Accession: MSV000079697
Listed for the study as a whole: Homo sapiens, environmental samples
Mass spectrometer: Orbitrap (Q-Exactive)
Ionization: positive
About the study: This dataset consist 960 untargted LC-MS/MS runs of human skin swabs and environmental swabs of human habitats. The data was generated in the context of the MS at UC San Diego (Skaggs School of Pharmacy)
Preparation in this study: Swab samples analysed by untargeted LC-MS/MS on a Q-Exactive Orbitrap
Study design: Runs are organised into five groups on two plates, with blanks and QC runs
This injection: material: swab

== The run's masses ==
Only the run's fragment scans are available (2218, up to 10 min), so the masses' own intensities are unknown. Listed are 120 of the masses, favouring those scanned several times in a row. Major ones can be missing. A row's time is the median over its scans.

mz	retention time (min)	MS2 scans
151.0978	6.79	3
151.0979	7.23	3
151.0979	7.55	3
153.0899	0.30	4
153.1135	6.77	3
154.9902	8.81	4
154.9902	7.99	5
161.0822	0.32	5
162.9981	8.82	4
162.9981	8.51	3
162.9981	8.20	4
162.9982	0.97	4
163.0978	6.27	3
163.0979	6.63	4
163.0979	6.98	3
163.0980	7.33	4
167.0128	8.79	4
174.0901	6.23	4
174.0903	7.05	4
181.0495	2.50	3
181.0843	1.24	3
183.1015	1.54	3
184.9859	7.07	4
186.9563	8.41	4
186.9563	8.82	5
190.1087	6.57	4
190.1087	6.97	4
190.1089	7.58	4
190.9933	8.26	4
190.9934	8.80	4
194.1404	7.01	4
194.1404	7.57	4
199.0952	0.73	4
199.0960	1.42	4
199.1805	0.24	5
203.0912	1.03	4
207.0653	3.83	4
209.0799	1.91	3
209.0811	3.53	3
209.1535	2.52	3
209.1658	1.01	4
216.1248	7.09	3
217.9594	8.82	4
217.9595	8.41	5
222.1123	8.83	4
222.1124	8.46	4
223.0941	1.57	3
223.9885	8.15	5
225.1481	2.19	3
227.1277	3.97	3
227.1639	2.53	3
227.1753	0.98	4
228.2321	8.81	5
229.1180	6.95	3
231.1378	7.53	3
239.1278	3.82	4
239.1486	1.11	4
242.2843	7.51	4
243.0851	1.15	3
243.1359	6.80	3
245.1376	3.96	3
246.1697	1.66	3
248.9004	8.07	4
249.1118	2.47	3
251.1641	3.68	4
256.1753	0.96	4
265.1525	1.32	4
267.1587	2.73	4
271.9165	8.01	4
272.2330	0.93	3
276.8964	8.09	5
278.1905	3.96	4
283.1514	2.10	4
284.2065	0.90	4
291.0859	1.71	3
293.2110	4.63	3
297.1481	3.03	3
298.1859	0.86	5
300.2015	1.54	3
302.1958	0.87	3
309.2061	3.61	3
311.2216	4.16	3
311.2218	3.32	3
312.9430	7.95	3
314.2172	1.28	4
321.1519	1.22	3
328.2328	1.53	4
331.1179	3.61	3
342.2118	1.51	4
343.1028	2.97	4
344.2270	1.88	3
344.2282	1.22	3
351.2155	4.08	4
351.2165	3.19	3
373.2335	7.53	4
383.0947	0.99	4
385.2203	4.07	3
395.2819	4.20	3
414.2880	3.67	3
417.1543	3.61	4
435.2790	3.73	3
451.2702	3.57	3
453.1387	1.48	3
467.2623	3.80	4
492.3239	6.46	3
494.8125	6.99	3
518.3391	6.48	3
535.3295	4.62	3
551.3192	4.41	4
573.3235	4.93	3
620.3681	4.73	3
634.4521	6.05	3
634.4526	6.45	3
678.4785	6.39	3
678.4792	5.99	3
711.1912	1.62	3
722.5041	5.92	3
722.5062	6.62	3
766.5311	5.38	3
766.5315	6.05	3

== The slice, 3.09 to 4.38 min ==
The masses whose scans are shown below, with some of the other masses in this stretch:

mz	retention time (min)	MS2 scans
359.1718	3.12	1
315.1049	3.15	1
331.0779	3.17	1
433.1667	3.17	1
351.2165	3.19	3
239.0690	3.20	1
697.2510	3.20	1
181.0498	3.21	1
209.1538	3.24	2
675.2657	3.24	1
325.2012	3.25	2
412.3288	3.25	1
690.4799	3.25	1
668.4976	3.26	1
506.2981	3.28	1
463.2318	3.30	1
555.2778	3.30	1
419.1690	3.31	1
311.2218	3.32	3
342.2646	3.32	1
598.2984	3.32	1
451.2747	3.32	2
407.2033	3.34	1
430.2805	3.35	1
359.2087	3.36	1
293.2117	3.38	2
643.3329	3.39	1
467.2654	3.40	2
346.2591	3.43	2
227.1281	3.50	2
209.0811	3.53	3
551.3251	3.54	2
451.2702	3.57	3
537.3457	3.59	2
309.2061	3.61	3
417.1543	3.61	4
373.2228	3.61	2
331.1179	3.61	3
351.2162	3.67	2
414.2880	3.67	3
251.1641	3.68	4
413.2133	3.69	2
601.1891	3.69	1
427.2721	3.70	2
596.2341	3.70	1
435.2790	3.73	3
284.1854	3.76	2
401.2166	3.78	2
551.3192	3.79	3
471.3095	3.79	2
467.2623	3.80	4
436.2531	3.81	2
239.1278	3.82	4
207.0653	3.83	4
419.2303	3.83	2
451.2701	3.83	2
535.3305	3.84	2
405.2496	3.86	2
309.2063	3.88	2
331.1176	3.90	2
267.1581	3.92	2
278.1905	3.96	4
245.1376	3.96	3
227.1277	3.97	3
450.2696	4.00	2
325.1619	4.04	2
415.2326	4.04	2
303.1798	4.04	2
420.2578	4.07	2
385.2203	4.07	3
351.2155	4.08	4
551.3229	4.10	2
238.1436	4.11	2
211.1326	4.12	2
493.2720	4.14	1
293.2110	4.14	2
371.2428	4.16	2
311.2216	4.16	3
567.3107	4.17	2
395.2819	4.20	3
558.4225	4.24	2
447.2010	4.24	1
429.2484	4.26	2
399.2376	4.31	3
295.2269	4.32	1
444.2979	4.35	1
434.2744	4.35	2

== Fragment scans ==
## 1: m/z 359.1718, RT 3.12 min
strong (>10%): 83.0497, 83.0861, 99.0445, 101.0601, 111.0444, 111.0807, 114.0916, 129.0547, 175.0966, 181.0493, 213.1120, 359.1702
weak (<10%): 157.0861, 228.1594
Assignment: Ion formula probably C17H27O8+. A better scan would help confirm this. Confidence 0.70.
Peak assignments: m/z 359.1702 precursor; m/z 213.1120 C11H17O4+; m/z 181.0493 C9H9O4+; m/z 175.0966 C8H15O4+; m/z 157.0861 C8H13O3+; m/z 129.0547 C6H9O3+; m/z 111.0807 C7H11O+; m/z 111.0444 C6H7O2+; m/z 101.0601 C5H9O2+; m/z 99.0445 C5H7O2+; m/z 83.0861 C6H11+; m/z 83.0497 C5H7O+

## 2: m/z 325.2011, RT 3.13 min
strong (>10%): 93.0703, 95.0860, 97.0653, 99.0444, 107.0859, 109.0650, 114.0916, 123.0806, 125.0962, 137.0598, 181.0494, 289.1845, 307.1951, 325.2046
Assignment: Ion C18H29O5+, likely [M+H]+ of C18H28O5; structure open. Confidence 0.86.
Peak assignments: m/z 325.2046 precursor; m/z 181.0494 C9H9O4+; m/z 137.0598 C8H9O2+; m/z 125.0962 C8H13O+; m/z 123.0806 C8H11O+; m/z 109.0650 C7H9O+; m/z 107.0859 C8H11+; m/z 99.0444 C5H7O2+; m/z 97.0653 C6H9O+; m/z 95.0860 C7H11+; m/z 93.0703 C7H9+

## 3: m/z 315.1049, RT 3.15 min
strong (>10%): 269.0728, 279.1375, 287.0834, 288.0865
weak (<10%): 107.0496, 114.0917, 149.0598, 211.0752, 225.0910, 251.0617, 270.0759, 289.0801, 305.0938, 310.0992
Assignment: Reads as metal adduct ion. Confidence 0.50.

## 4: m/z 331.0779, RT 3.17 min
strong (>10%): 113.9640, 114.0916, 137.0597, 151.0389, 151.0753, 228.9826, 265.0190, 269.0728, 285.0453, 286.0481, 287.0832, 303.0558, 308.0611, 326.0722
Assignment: By mass alone: 114.0916 C6H12NO+. Formula: undetermined. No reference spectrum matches.

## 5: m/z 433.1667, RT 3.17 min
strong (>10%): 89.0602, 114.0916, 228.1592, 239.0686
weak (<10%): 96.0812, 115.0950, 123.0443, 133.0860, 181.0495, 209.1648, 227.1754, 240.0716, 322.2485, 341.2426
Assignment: By mass alone: 114.0916 C6H12NO+, 96.0812 C6H10N+, 89.0602 C4H9O2+. Formula: undetermined. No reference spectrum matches.

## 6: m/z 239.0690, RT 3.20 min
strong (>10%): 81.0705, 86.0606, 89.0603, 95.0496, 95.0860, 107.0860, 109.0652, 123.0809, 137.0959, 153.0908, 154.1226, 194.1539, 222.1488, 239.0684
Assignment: By mass alone: 109.0652 C7H9O+, 95.0860 C7H11+, 95.0496 C6H7O+, 89.0603 C4H9O2+, 86.0606 C4H8NO+, 81.0705 C6H9+. Possible markers: 89.0603 (polyethylene glycol unit). Formula: undetermined. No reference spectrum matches.

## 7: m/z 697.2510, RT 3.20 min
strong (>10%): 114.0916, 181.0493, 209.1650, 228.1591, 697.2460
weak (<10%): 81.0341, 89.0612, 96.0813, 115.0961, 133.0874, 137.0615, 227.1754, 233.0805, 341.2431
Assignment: By mass alone: 114.0916 C6H12NO+, 96.0813 C6H10N+, 81.0341 C5H5O+. Formula: undetermined. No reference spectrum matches.

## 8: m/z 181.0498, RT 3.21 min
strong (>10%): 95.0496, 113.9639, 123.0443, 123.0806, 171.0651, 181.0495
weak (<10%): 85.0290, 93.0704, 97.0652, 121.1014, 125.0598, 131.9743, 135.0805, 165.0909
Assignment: Composition C9H9O4+; not identified further.

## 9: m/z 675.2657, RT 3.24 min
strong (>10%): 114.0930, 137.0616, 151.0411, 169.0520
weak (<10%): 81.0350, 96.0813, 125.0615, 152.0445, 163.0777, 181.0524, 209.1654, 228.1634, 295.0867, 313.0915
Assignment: Formula: undetermined. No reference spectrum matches.

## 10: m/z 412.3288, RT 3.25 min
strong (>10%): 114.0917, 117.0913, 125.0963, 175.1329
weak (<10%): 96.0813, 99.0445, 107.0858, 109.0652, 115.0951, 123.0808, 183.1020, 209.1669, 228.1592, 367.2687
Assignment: By mass alone: 125.0963 C8H13O+, 123.0808 C8H11O+, 117.0913 C6H13O2+, 114.0917 C6H12NO+, 109.0652 C7H9O+, 107.0858 C8H11+, 99.0445 C5H7O2+, 96.0813 C6H10N+. Formula: undetermined. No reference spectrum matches.

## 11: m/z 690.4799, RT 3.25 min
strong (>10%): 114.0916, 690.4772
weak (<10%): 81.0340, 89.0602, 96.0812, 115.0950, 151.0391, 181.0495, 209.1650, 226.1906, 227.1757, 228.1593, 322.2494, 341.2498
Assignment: Ion formula probably C35H65N5NaO7+. This ion alone may not settle the call. Confidence 0.70.
Peak assignments: m/z 690.4772 precursor; m/z 341.2498 C23H33O2+; m/z 322.2494 C18H32N3O2+; m/z 228.1593 C12H22NO3+; m/z 227.1757 C12H23N2O2+; m/z 226.1906 C12H24N3O+; m/z 209.1650 C12H21N2O+; m/z 151.0391 C8H7O3+; m/z 114.0916 C6H12NO+; m/z 96.0812 C6H10N+; m/z 81.0340 C5H5O+

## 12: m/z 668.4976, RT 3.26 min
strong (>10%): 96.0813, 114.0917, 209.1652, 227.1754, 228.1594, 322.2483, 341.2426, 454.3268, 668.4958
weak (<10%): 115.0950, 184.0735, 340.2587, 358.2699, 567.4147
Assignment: Ion C35H66N5O7+, likely [M+H]+ of C35H65N5O7; structure open. Confidence 0.72.
Candidates for C35H65N5O7 [M+H]+, with the chance of each: CCCCC(=O)NCCCCCC(=O)NCCCCCC(=O)NCCCCCC(=O)NCCCCCC(=O)NCCCCCC(=O)O (in silico), p=0.07; CC(C)CC(=O)NCCCCCC(=O)NCCCCCC(=O)NCCCCCC(=O)NCCCCCC(=O)NCCCCCC(=O)O (in silico), p=0.03; other, p=0.90
Peak assignments: m/z 668.4958 precursor; m/z 454.3268 C24H44N3O5+; m/z 358.2699 C18H36N3O4+; m/z 340.2587 C18H34N3O3+; m/z 322.2483 C18H32N3O2+; m/z 228.1594 C12H22NO3+; m/z 227.1754 C12H23N2O2+; m/z 209.1652 C12H21N2O+; m/z 114.0917 C6H12NO+; m/z 96.0813 C6H10N+

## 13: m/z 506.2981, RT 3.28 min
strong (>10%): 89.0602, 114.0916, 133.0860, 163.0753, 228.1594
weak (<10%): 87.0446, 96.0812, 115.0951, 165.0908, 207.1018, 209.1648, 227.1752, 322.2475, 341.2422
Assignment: By mass alone: 114.0916 C6H12NO+, 96.0812 C6H10N+, 89.0602 C4H9O2+, 87.0446 C4H7O2+. Possible markers: 89.0602 (polyethylene glycol unit). Formula: undetermined. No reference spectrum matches.

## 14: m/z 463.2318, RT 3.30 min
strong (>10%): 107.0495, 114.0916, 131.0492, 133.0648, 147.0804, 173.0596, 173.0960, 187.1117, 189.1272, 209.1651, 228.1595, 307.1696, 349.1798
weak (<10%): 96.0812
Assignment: Composition C25H35O8+; not identified further. Confidence 0.93.
Peak assignments: m/z 349.1798 C23H25O3+; m/z 189.1272 C13H17O+; m/z 187.1117 C13H15O+; m/z 173.0960 C12H13O+; m/z 173.0596 C11H9O2+; m/z 147.0804 C10H11O+; m/z 133.0648 C9H9O+; m/z 131.0492 C9H7O+; m/z 107.0495 C7H7O+

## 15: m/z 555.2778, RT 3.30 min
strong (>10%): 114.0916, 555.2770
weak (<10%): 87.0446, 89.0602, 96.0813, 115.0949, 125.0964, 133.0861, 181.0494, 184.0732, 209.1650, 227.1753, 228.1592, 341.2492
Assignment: By mass alone: 125.0964 C8H13O+, 114.0916 C6H12NO+, 96.0813 C6H10N+, 89.0602 C4H9O2+, 87.0446 C4H7O2+. Formula: undetermined. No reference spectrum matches.

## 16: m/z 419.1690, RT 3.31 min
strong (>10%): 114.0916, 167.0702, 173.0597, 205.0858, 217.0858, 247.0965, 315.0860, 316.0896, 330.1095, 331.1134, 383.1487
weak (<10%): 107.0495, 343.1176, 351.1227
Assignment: Likely syringaresinol, COc1cc(C2OCC3C(c4cc(OC)c(O)c(OC)c4)OCC23)cc(OC)c1O or a close isomer (C22H26O8, [M+H]+). Confidence 0.78.
Candidates for C22H26O8 [M+H]+, with the chance of each: syringaresinol, COc1cc(C2OCC3C(c4cc(OC)c(O)c(OC)c4)OCC23)cc(OC)c1O, p=0.33; other, p=0.67
Peak assignments: m/z 383.1487 C22H23O6+; m/z 351.1227 C21H19O5+; m/z 343.1176 C19H19O6+; m/z 330.1095 C18H18O6+•; m/z 315.0860 C17H15O6+; m/z 247.0965 C14H15O4+; m/z 217.0858 C13H13O3+; m/z 205.0858 C12H13O3+; m/z 173.0597 C11H9O2+; m/z 167.0702 C9H11O3+; m/z 107.0495 C7H7O+

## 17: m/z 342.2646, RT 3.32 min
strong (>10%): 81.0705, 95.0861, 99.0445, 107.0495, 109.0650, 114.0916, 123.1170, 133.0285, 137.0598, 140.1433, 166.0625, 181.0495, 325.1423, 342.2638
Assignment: Ion formula probably C19H36NO4+. Confidence 0.58.
Peak assignments: m/z 342.2638 precursor; m/z 166.0625 C9H10O3+•; m/z 140.1433 C9H18N+; m/z 137.0598 C8H9O2+; m/z 133.0285 C8H5O2+; m/z 123.1170 C9H15+; m/z 114.0916 C6H12NO+; m/z 109.0650 C7H9O+; m/z 107.0495 C7H7O+; m/z 99.0445 C5H7O2+; m/z 95.0861 C7H11+; m/z 81.0705 C6H9+

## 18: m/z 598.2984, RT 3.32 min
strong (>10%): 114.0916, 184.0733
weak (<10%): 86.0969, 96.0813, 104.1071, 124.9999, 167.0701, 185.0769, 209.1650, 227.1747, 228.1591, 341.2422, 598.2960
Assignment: By mass alone: 114.0916 C6H12NO+, 86.0969 C5H12N+. Formula: undetermined. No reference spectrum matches.

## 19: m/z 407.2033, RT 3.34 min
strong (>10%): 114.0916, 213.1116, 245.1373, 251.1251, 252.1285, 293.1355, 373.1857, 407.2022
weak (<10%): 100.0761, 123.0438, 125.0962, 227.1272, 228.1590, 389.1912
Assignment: By mass alone: 125.0962 C8H13O+, 114.0916 C6H12NO+, 100.0761 C5H10NO+. Formula: undetermined. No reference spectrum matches.

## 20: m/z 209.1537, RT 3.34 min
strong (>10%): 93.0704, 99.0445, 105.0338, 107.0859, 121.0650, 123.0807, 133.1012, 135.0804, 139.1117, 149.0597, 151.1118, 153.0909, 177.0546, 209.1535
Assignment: Ion C13H21O2+, likely [M+H]+ of C13H20O2; structure open. Confidence 0.88.
Candidates for C13H20O2 [M+H]+, with the chance of each: hydroxy-beta-ionone, CC(=O)C=CC1=C(C)CC(O)CC1(C)C, p=0.06; CC(=O)C=CC12OC1(C)CCCC2(C)C, p=0.04; other, p=0.90
Peak assignments: m/z 209.1535 precursor; m/z 153.0909 C9H13O2+; m/z 151.1118 C10H15O+; m/z 139.1117 C9H15O+; m/z 123.0807 C8H11O+; m/z 121.0650 C8H9O+; m/z 107.0859 C8H11+; m/z 105.0338 C7H5O+; m/z 99.0445 C5H7O2+; m/z 93.0704 C7H9+

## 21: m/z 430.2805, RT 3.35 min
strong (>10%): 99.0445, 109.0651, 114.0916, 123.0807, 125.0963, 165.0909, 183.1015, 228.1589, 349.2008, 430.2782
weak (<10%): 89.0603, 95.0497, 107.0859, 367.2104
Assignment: Composition C22H40NO7+; not identified further. A better scan would help confirm this. Confidence 0.93.
Peak assignments: m/z 430.2782 precursor; m/z 367.2104 C20H31O6+; m/z 349.2008 C20H29O5+; m/z 228.1589 C12H22NO3+; m/z 183.1015 C10H15O3+; m/z 165.0909 C10H13O2+; m/z 125.0963 C8H13O+; m/z 123.0807 C8H11O+; m/z 109.0651 C7H9O+; m/z 107.0859 C8H11+; m/z 99.0445 C5H7O2+; m/z 95.0497 C6H7O+; m/z 89.0603 C4H9O2+

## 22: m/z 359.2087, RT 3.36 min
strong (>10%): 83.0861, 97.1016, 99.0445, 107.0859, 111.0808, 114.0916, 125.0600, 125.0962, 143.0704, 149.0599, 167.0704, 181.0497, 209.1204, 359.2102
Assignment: By mass alone: 125.0962 C8H13O+, 125.0600 C7H9O2+, 114.0916 C6H12NO+, 111.0808 C7H11O+, 107.0859 C8H11+, 99.0445 C5H7O2+, 97.1016 C7H13+, 83.0861 C6H11+. Formula: undetermined. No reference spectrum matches.

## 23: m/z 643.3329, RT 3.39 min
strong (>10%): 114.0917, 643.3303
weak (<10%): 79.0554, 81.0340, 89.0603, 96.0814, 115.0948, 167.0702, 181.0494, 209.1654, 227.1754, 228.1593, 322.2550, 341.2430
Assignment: By mass alone: 114.0917 C6H12NO+, 96.0814 C6H10N+, 89.0603 C4H9O2+, 81.0340 C5H5O+. Formula: undetermined. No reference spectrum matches.

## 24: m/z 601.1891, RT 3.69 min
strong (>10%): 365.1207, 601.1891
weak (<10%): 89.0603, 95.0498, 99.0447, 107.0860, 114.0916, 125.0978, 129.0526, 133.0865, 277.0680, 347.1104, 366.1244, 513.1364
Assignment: [M+Na]+ of C28H34O13; best candidate, uncertain: O=C(OCCOCCO)c1ccccc1C(=O)OCCOCCOC(=O)c1ccccc1C(=O)OCCOCCO. Confidence 0.56.
Candidates for C28H34O13 [M+Na]+, with the chance of each: O=C(OCCOCCO)c1ccccc1C(=O)OCCOCCOC(=O)c1ccccc1C(=O)OCCOCCO, p=0.56; other, p=0.44
Peak assignments: m/z 601.1891 precursor; m/z 513.1364 C24H26NaO11+; m/z 365.1207 C16H22NaO8+; m/z 347.1104 C16H20NaO7+; m/z 277.0680 C12H14NaO6+; m/z 129.0526 C4H10NaO3+; m/z 107.0860 C8H11+; m/z 99.0447 C5H7O2+; m/z 95.0498 C6H7O+; m/z 89.0603 C4H9O2+

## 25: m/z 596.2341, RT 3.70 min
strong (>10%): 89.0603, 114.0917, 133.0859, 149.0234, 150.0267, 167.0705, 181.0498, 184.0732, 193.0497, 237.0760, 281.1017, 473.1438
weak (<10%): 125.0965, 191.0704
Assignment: Elutes with scan 24, and the two masses fit one molecule, C28H34O13, as [M+Na]+ there and [M+NH4]+ here. That would make the ion C28H38NO13+.
Peak assignments: m/z 281.1017 C14H17O6+; m/z 237.0760 C12H13O5+; m/z 193.0497 C10H9O4+; m/z 191.0704 C11H11O3+; m/z 181.0498 C9H9O4+; m/z 167.0705 C9H11O3+; m/z 149.0234 C8H5O3+; m/z 125.0965 C8H13O+; m/z 89.0603 C4H9O2+

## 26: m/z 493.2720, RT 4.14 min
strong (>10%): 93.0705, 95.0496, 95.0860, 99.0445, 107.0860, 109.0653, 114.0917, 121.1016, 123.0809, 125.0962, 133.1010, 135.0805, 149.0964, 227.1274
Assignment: Ranked ion formulas (unconfirmed): C26H41N2O5S+ 0.53. Assuming C26H41N2O5S+: fragments: 227.1274 C12H19O4+, 149.0964 C10H13O+, 125.0962 C8H13O+, 123.0809 C8H11O+, 121.1016 C9H13+, 114.0917 C6H12NO+, 109.0653 C7H9O+, 107.0860 C8H11+, 99.0445 C5H7O2+, 95.0860 C7H11+, 95.0496 C6H7O+, 93.0705 C7H9+. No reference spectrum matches.

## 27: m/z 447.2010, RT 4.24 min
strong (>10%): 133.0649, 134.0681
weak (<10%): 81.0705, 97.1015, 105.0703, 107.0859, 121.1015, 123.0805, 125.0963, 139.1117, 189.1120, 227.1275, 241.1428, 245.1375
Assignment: Composition C24H31O8+; not identified further. A better scan would help confirm this. Confidence 0.93.
Candidates for C24H30O8 [M+H]+, with the chance of each: COc1ccc(C2OC3COC(c4ccc(C)c(C)c4)OC3C(C(O)CO)O2)cc1OC, p=0.10; COc1ccc(C2OCC3OC(c4ccc(C)c(C)c4)OC(C(O)CO)C3O2)cc1OC, p=0.08; other, p=0.82
Peak assignments: m/z 241.1428 C13H21O4+; m/z 189.1120 C9H17O4+; m/z 139.1117 C9H15O+; m/z 133.0649 C9H9O+; m/z 125.0963 C8H13O+; m/z 123.0805 C8H11O+; m/z 107.0859 C8H11+; m/z 105.0703 C8H9+; m/z 97.1015 C7H13+

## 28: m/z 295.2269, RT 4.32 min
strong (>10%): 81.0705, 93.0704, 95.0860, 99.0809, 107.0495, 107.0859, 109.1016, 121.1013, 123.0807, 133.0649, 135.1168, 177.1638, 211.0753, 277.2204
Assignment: Composition C18H31O3+; not identified further. Confidence 1.00.
Peak assignments: m/z 177.1638 C13H21+; m/z 135.1168 C10H15+; m/z 133.0649 C9H9O+; m/z 123.0807 C8H11O+; m/z 121.1013 C9H13+; m/z 109.1016 C8H13+; m/z 107.0859 C8H11+; m/z 107.0495 C7H7O+; m/z 99.0809 C6H11O+; m/z 95.0860 C7H11+; m/z 93.0704 C7H9+; m/z 81.0705 C6H9+

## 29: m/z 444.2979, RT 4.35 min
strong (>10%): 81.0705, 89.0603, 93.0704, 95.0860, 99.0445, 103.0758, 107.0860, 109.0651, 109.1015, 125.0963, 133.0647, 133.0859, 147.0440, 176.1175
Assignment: Ion formula probably C23H42NO7+. A better scan would help confirm this. Confidence 0.69.
Peak assignments: m/z 147.0440 C9H7O2+; m/z 133.0647 C9H9O+; m/z 125.0963 C8H13O+; m/z 109.1015 C8H13+; m/z 109.0651 C7H9O+; m/z 107.0860 C8H11+; m/z 103.0758 C5H11O2+; m/z 99.0445 C5H7O2+; m/z 95.0860 C7H11+; m/z 93.0704 C7H9+; m/z 89.0603 C4H9O2+; m/z 81.0705 C6H9+

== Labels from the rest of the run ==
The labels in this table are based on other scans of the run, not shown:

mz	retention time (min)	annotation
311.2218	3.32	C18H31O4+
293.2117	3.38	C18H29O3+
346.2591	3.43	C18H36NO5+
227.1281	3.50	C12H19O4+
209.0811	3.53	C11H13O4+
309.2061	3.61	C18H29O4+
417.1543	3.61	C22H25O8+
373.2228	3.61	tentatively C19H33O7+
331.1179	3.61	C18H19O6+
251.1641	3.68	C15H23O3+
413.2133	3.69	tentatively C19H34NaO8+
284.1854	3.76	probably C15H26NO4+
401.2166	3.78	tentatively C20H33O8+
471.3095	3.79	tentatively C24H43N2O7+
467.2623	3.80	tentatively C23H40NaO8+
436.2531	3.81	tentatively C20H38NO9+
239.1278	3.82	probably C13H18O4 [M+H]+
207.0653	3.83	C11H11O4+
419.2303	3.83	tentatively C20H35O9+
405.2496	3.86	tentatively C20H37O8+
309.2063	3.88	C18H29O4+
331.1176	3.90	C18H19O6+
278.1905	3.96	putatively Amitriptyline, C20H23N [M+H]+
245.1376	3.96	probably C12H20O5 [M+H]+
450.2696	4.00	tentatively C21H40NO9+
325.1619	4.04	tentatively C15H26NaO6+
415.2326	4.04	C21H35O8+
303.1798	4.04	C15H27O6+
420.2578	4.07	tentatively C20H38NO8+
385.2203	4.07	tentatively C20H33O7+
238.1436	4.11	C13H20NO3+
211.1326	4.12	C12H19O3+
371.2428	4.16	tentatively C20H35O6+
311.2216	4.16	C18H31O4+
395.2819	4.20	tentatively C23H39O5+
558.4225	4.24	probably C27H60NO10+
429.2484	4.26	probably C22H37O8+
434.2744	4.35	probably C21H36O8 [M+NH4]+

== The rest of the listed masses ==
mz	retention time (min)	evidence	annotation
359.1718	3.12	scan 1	tentatively C17H27O8+
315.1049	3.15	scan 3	probably a metal adduct ion
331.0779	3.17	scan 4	unknown
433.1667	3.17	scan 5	unknown
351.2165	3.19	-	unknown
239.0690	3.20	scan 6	unknown
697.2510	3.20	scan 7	unknown
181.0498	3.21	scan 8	probably C9H9O4+
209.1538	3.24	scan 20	probably C13H20O2 [M+H]+
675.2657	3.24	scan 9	unknown
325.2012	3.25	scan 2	probably C18H28O5 [M+H]+
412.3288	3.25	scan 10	unknown
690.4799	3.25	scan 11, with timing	probably [M+Na]+ of the molecule that gives 668.4976 (C35H65N5O7)
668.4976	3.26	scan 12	probably C35H65N5O7 [M+H]+
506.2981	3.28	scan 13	unknown
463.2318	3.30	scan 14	C25H35O8+
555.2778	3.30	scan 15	unknown
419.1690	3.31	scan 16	likely syringaresinol or an isomer, C22H26O8 [M+H]+
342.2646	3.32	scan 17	tentatively C19H36NO4+
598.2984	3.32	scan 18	unknown
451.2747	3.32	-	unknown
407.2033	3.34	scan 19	unknown
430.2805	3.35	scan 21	probably C22H40NO7+
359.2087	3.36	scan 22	unknown
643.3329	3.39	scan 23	unknown
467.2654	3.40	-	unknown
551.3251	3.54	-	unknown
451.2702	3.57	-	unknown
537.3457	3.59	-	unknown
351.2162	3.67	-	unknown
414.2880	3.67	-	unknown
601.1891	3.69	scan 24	tentatively O=C(OCCOCCO)c1ccccc1C(=O)OCCOCCOC(=O)c1ccccc1C(=O)OCCOCCO, C28H34O13 [M+Na]+, usually a lab contaminant
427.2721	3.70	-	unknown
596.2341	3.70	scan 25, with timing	probably [M+NH4]+ of the molecule that gives 601.1891 (C28H34O13), usually a lab contaminant
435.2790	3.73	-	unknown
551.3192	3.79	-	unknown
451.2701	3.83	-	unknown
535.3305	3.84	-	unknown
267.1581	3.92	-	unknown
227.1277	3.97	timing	probably [M+H-H2O]+ of the molecule that gives 245.1376 (C12H20O5)
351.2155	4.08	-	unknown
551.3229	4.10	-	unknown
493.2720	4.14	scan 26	unknown
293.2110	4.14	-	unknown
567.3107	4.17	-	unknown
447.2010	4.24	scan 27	probably C24H31O8+
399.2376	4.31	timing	probably [M+H-H2O]+ of the molecule that gives 434.2744 (C21H36O8)
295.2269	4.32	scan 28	C18H31O3+
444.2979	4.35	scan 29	tentatively C23H42NO7+

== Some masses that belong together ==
- At 3.26 min, 2 masses probably come from one molecule, C35H65N5O7: 668.4976 [M+H]+ and 690.4799 [M+Na]+.
- At 3.69 min, 2 masses probably come from one molecule, tentatively O=C(OCCOCCO)c1ccccc1C(=O)OCCOCCOC(=O)c1ccccc1C(=O)OCCOCCO (C28H34O13), usually a lab contaminant: 601.1891 [M+Na]+ and 596.2341 [M+NH4]+.
- At 3.96 min, 2 masses probably come from one molecule, C12H20O5: 245.1376 [M+H]+ and 227.1277 [M+H-H2O]+.
- At 4.35 min, 2 masses probably come from one molecule, C21H36O8: 434.2744 [M+NH4]+ and 399.2376 [M+H-H2O]+.